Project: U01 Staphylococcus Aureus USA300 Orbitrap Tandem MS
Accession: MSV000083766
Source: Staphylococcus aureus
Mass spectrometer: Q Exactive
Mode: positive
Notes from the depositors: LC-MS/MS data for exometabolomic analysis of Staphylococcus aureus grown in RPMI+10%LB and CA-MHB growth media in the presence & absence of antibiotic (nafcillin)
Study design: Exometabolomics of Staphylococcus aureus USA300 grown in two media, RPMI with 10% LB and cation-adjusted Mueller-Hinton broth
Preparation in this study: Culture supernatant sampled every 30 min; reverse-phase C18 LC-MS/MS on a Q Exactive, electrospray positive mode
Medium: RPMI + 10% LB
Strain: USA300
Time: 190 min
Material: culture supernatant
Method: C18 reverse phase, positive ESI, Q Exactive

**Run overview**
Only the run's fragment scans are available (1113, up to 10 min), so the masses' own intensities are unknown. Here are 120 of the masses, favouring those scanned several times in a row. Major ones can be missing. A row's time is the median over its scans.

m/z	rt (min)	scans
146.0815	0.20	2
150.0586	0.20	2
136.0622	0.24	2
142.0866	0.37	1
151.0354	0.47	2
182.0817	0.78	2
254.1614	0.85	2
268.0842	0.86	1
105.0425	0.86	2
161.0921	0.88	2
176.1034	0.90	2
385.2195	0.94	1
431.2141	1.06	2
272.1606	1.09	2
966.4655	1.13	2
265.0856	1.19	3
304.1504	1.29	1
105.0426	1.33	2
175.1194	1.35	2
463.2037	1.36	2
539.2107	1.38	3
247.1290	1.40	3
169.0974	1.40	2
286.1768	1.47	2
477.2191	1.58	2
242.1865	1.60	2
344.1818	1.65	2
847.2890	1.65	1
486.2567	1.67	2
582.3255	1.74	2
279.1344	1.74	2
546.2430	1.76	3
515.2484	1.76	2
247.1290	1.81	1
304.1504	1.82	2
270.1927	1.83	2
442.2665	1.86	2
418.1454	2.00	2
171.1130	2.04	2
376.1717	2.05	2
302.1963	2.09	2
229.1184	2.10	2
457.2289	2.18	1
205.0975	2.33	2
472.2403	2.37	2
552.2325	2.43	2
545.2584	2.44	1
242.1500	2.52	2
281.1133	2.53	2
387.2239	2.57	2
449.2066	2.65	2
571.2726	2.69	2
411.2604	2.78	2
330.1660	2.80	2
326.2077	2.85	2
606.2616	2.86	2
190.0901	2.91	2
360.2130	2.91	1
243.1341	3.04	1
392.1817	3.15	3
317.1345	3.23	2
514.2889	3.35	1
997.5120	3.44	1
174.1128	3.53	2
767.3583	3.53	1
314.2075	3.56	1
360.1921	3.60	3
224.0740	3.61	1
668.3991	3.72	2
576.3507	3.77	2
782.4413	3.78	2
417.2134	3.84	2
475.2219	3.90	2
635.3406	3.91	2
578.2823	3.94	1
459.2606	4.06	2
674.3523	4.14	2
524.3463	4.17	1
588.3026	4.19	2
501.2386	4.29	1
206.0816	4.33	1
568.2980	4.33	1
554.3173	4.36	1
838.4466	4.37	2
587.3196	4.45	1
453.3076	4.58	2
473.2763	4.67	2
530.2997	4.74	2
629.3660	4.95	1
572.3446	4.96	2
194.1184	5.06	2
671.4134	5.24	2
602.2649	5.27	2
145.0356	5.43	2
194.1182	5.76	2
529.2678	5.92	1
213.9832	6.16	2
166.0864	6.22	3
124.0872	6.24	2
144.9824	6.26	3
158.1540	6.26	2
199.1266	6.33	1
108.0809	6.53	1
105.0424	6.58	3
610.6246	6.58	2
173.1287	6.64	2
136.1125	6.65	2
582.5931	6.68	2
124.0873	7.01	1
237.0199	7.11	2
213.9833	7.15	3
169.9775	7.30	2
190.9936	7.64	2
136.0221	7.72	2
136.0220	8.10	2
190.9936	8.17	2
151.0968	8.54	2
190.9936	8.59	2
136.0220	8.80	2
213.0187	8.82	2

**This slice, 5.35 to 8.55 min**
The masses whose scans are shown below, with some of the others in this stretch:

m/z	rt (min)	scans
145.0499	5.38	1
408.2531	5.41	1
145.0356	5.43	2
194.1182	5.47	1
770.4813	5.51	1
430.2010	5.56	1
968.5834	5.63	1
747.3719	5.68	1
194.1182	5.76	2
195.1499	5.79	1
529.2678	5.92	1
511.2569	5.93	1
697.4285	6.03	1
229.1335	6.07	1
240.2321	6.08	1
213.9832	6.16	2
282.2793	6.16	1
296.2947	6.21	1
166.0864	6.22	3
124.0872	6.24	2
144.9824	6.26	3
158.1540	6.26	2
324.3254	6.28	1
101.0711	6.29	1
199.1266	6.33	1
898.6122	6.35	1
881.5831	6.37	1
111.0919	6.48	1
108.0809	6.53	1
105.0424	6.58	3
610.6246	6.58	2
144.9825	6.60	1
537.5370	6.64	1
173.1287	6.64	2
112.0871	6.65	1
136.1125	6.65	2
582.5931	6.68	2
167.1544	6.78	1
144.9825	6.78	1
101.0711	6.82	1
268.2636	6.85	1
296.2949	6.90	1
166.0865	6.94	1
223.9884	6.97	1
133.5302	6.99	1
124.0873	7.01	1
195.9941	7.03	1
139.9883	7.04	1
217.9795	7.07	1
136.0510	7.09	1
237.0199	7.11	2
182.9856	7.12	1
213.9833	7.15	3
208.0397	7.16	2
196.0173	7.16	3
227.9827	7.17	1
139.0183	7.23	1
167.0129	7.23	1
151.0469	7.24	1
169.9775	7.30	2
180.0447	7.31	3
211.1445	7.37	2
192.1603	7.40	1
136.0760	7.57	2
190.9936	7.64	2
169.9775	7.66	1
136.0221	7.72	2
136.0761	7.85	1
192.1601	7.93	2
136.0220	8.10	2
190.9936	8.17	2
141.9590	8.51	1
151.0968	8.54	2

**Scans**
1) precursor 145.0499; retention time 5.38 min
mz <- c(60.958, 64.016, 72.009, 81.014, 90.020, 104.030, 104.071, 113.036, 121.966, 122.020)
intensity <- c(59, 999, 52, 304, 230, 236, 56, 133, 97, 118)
Ion formula C6H9O4+; adduct and structure open. Much of the strong signal is not assigned to this ion.

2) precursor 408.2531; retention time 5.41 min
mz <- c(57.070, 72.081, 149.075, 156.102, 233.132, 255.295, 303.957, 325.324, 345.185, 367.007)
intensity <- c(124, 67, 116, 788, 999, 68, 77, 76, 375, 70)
Fragments with one fitting formula: 156.102 C8H14NO2+, 72.081 C4H10N+, 57.070 C4H9+. Tentative formulas, best first: C26H34NO3+, score 0.42. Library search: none.

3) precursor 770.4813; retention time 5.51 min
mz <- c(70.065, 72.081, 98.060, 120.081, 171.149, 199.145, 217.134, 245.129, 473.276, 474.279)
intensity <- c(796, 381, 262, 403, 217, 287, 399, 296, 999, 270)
Likely formula C40H63N7O8 ([M+H]+, ion C40H64N7O8+). Class: Polypeptides.
Candidates for C40H63N7O8 [M+H]+, with the chance of each: CC(C)CC(NC(=O)C(Cc1ccccc1)NC(=O)C1CCCN1C(=O)C1CCCN1C(=O)C(NC(=O)C(NC(=O)C(N)C(C)C)C(C)C)C(C)C)C(=O)O (in silico) (13%); CCC(C)C(NC(=O)C(Cc1ccccc1)NC(=O)C1CCCN1C(=O)C1CCCN1C(=O)C(NC(=O)C(NC(=O)C(N)C(C)C)C(C)C)C(C)C)C(=O)O (in silico) (3%); other (84%)
Peaks: 70.065 C4H8N+; 72.081 C4H10N+; 98.060 C5H8NO+; 120.081 C8H10N+; 171.149 C9H19N2O+; 199.145 C10H19N2O2+; 217.134 C13H17N2O+; 245.129 C14H17N2O2+; 473.276 C25H37N4O5+

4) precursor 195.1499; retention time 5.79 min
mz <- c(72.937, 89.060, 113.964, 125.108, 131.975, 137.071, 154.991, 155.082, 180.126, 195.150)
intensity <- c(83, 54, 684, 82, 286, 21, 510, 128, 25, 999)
Ion formula probably C11H19N2O+. Much of the strong signal is not assigned to this ion.

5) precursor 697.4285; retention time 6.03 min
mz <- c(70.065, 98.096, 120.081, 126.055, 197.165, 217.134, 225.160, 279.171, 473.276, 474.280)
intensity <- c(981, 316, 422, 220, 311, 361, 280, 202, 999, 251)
Fragments with one fitting formula: 126.055 C6H8NO2+, 120.081 C8H10N+, 98.096 C6H12N+, 70.065 C4H8N+. Possible markers: 120.081 (phenylalanine immonium), 70.065 (proline immonium). No confident formula. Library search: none.

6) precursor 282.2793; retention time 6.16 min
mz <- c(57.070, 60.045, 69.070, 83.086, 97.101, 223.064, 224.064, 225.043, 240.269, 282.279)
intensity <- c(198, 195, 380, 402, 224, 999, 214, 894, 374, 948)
Ion formula C18H36NO+; adduct and structure open.

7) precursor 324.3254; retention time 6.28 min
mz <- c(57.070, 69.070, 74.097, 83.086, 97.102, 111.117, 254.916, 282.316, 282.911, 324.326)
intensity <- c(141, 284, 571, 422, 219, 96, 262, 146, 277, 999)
Ion formula probably C21H42NO+. This scan alone may not settle the call.
Peaks: 57.070 C4H9+; 69.070 C5H9+; 74.097 C4H12N+; 83.086 C6H11+; 97.102 C7H13+; 111.117 C8H15+; 282.316 C19H40N+; 324.326 precursor

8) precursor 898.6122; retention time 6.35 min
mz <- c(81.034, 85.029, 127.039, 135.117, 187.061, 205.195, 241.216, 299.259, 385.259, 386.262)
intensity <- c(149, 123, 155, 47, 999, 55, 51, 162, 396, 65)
Fragments with one fitting formula: 127.039 C6H7O3+, 85.029 C4H5O2+, 81.034 C5H5O+. No confident formula. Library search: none.

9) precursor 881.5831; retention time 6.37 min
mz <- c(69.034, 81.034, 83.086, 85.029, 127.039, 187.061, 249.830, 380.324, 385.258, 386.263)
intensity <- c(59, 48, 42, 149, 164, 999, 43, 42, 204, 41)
Fragments with one fitting formula: 127.039 C6H7O3+, 85.029 C4H5O2+, 69.034 C4H5O+. No confident formula. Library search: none.

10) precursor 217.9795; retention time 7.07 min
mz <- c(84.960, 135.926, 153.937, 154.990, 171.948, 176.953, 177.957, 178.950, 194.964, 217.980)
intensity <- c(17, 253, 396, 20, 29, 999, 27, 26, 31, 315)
Reads as inorganic or metal-containing ion.

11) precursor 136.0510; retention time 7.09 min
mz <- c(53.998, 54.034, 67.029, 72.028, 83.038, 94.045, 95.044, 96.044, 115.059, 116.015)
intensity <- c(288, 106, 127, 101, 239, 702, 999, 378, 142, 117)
Ion formula probably C6H6N3O+. The call may need more than this one scan. Much of the strong signal is not assigned to this ion.

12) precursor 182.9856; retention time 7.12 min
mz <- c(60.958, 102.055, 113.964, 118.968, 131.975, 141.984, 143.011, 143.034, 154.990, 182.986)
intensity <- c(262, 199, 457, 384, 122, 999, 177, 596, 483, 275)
Reads as inorganic or metal-containing ion.

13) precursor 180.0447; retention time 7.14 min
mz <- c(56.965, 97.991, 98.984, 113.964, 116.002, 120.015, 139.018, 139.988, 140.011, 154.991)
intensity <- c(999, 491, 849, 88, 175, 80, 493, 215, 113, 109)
Probably not a sample metabolite as such: calcium adduct ion, CaC6H10N3O+. This scan alone may not settle the call.

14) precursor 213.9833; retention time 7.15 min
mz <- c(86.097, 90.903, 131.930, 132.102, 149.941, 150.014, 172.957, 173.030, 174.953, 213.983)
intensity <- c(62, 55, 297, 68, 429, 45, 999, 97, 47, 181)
Reads as inorganic or metal-containing ion.

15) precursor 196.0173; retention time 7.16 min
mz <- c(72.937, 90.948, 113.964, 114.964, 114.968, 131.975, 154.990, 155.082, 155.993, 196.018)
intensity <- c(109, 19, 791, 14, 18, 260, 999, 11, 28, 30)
Reads as inorganic or metal-containing ion.

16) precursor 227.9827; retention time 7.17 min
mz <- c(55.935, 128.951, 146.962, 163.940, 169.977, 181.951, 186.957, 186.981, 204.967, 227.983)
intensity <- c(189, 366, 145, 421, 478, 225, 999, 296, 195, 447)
Reads as inorganic or metal-containing ion.

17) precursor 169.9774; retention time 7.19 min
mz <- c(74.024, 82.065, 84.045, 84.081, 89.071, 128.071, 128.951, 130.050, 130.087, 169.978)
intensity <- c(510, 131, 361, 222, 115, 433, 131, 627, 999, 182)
Fragments with one fitting formula: 74.024 C2H4NO2+. No confident formula. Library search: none.

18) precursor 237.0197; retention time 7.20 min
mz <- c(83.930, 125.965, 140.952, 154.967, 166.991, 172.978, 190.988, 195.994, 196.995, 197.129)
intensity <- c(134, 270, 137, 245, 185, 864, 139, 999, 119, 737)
Reads as metal adduct ion.

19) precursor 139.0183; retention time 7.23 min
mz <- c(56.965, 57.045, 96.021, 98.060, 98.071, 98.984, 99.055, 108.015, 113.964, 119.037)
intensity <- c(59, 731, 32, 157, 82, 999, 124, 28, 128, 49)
Fragments with one fitting formula: 57.045 C2H5N2+. No confident formula. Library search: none.

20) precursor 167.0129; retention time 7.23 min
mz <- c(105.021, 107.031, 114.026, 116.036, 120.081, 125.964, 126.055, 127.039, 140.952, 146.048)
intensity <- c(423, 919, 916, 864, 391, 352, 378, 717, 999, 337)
No confident formula. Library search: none.

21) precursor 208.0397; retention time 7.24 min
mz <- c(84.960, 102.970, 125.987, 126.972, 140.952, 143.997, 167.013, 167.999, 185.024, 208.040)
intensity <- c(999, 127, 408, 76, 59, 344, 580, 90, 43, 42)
Probably not a sample metabolite as such: calcium adduct ion, CaC7H10N3O2+.

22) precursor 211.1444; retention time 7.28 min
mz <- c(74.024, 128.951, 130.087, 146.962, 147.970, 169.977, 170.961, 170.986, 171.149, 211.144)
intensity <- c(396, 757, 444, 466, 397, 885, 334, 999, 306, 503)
Ion formula probably C11H19N2O2+. The call may need more than this one scan. Much of the strong signal is not assigned to this ion.

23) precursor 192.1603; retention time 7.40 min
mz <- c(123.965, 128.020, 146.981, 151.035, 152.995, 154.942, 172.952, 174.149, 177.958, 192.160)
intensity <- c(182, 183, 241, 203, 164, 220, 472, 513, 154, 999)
Likely formula C9H21NO3 ([M+H]+, ion C9H22NO3+). Much of the strong signal is not assigned to this ion.

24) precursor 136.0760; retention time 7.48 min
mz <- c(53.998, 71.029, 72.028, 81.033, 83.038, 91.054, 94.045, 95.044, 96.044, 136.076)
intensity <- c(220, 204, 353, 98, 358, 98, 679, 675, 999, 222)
Ion formula C8H10NO+; adduct and structure open.

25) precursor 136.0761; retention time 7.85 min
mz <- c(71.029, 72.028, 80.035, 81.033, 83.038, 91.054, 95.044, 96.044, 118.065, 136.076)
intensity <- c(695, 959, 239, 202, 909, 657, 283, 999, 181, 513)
Ion formula C8H10NO+; adduct and structure open.

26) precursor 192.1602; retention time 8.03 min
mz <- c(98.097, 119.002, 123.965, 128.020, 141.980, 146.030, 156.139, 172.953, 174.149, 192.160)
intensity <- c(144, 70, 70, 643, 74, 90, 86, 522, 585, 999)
Likely formula C9H21NO3 ([M+H]+, ion C9H22NO3+).

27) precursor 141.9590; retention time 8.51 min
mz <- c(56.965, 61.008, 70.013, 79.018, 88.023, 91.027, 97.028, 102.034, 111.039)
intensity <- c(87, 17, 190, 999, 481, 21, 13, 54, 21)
No confident formula. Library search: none.

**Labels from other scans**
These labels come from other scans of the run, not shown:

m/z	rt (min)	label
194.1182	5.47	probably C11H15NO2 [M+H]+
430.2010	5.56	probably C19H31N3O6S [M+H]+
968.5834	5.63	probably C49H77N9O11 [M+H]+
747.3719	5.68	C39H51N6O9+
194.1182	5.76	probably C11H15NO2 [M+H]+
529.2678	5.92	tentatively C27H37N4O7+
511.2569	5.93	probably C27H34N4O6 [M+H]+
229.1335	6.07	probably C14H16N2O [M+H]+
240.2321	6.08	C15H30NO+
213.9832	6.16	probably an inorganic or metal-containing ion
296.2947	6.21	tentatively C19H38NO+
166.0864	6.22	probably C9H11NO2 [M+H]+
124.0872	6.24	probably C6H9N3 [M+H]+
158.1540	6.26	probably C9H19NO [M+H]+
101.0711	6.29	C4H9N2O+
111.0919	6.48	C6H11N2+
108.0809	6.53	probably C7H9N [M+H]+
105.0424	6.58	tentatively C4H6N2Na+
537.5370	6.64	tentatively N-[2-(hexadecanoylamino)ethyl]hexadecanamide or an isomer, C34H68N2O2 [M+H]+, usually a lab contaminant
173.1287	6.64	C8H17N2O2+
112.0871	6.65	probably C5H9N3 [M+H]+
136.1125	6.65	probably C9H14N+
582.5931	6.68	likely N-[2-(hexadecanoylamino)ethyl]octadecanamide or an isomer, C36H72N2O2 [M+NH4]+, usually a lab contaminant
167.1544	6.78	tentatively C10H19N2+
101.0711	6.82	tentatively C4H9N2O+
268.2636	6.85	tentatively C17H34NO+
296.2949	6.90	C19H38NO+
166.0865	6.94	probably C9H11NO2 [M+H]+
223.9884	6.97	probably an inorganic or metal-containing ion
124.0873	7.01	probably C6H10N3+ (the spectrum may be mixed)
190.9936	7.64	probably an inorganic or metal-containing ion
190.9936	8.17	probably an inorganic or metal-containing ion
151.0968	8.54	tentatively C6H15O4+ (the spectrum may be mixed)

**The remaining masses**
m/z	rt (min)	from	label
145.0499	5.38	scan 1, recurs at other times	probably C6H9O4+ (the spectrum may be mixed) (perhaps background, or a peak's tail)
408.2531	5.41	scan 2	no label
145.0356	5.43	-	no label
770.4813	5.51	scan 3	probably C40H63N7O8 [M+H]+
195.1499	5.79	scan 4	tentatively C11H19N2O+ (the spectrum may be mixed)
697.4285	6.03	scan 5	no label
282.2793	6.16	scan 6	probably C18H36NO+
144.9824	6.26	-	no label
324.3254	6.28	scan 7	tentatively C21H42NO+
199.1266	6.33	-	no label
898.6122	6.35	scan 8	no label
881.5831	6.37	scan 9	no label
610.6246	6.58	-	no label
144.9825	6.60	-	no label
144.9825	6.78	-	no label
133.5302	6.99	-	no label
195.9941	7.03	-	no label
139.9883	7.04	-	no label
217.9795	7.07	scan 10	probably an inorganic or metal-containing ion
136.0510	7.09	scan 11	tentatively C6H6N3O+ (the spectrum may be mixed)
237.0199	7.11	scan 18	probably a metal adduct ion
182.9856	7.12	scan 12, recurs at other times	probably an inorganic or metal-containing ion (perhaps background, or a peak's tail)
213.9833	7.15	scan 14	probably an inorganic or metal-containing ion
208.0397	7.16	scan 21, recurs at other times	probably a calcium adduct ion (perhaps background, or a peak's tail)
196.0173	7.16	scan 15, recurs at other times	probably an inorganic or metal-containing ion (perhaps background, or a peak's tail)
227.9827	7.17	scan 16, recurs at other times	probably an inorganic or metal-containing ion (perhaps background, or a peak's tail)
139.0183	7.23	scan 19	no label
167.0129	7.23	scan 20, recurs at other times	no label (perhaps background, or a peak's tail)
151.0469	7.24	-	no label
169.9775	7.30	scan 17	no label
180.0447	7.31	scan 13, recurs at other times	probably a calcium adduct ion (perhaps background, or a peak's tail)
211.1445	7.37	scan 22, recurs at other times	tentatively C11H19N2O2+ (the spectrum may be mixed) (perhaps background, or a peak's tail)
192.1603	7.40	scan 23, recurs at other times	probably C9H21NO3 [M+H]+ (the spectrum may be mixed) (perhaps background, or a peak's tail)
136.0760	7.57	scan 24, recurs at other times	probably C8H10NO+ (perhaps background, or a peak's tail)
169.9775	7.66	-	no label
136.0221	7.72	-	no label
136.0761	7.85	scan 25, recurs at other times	probably C8H10NO+ (perhaps background, or a peak's tail)
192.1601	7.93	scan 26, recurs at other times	probably C9H21NO3 [M+H]+ (perhaps background, or a peak's tail)
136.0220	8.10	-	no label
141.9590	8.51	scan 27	no label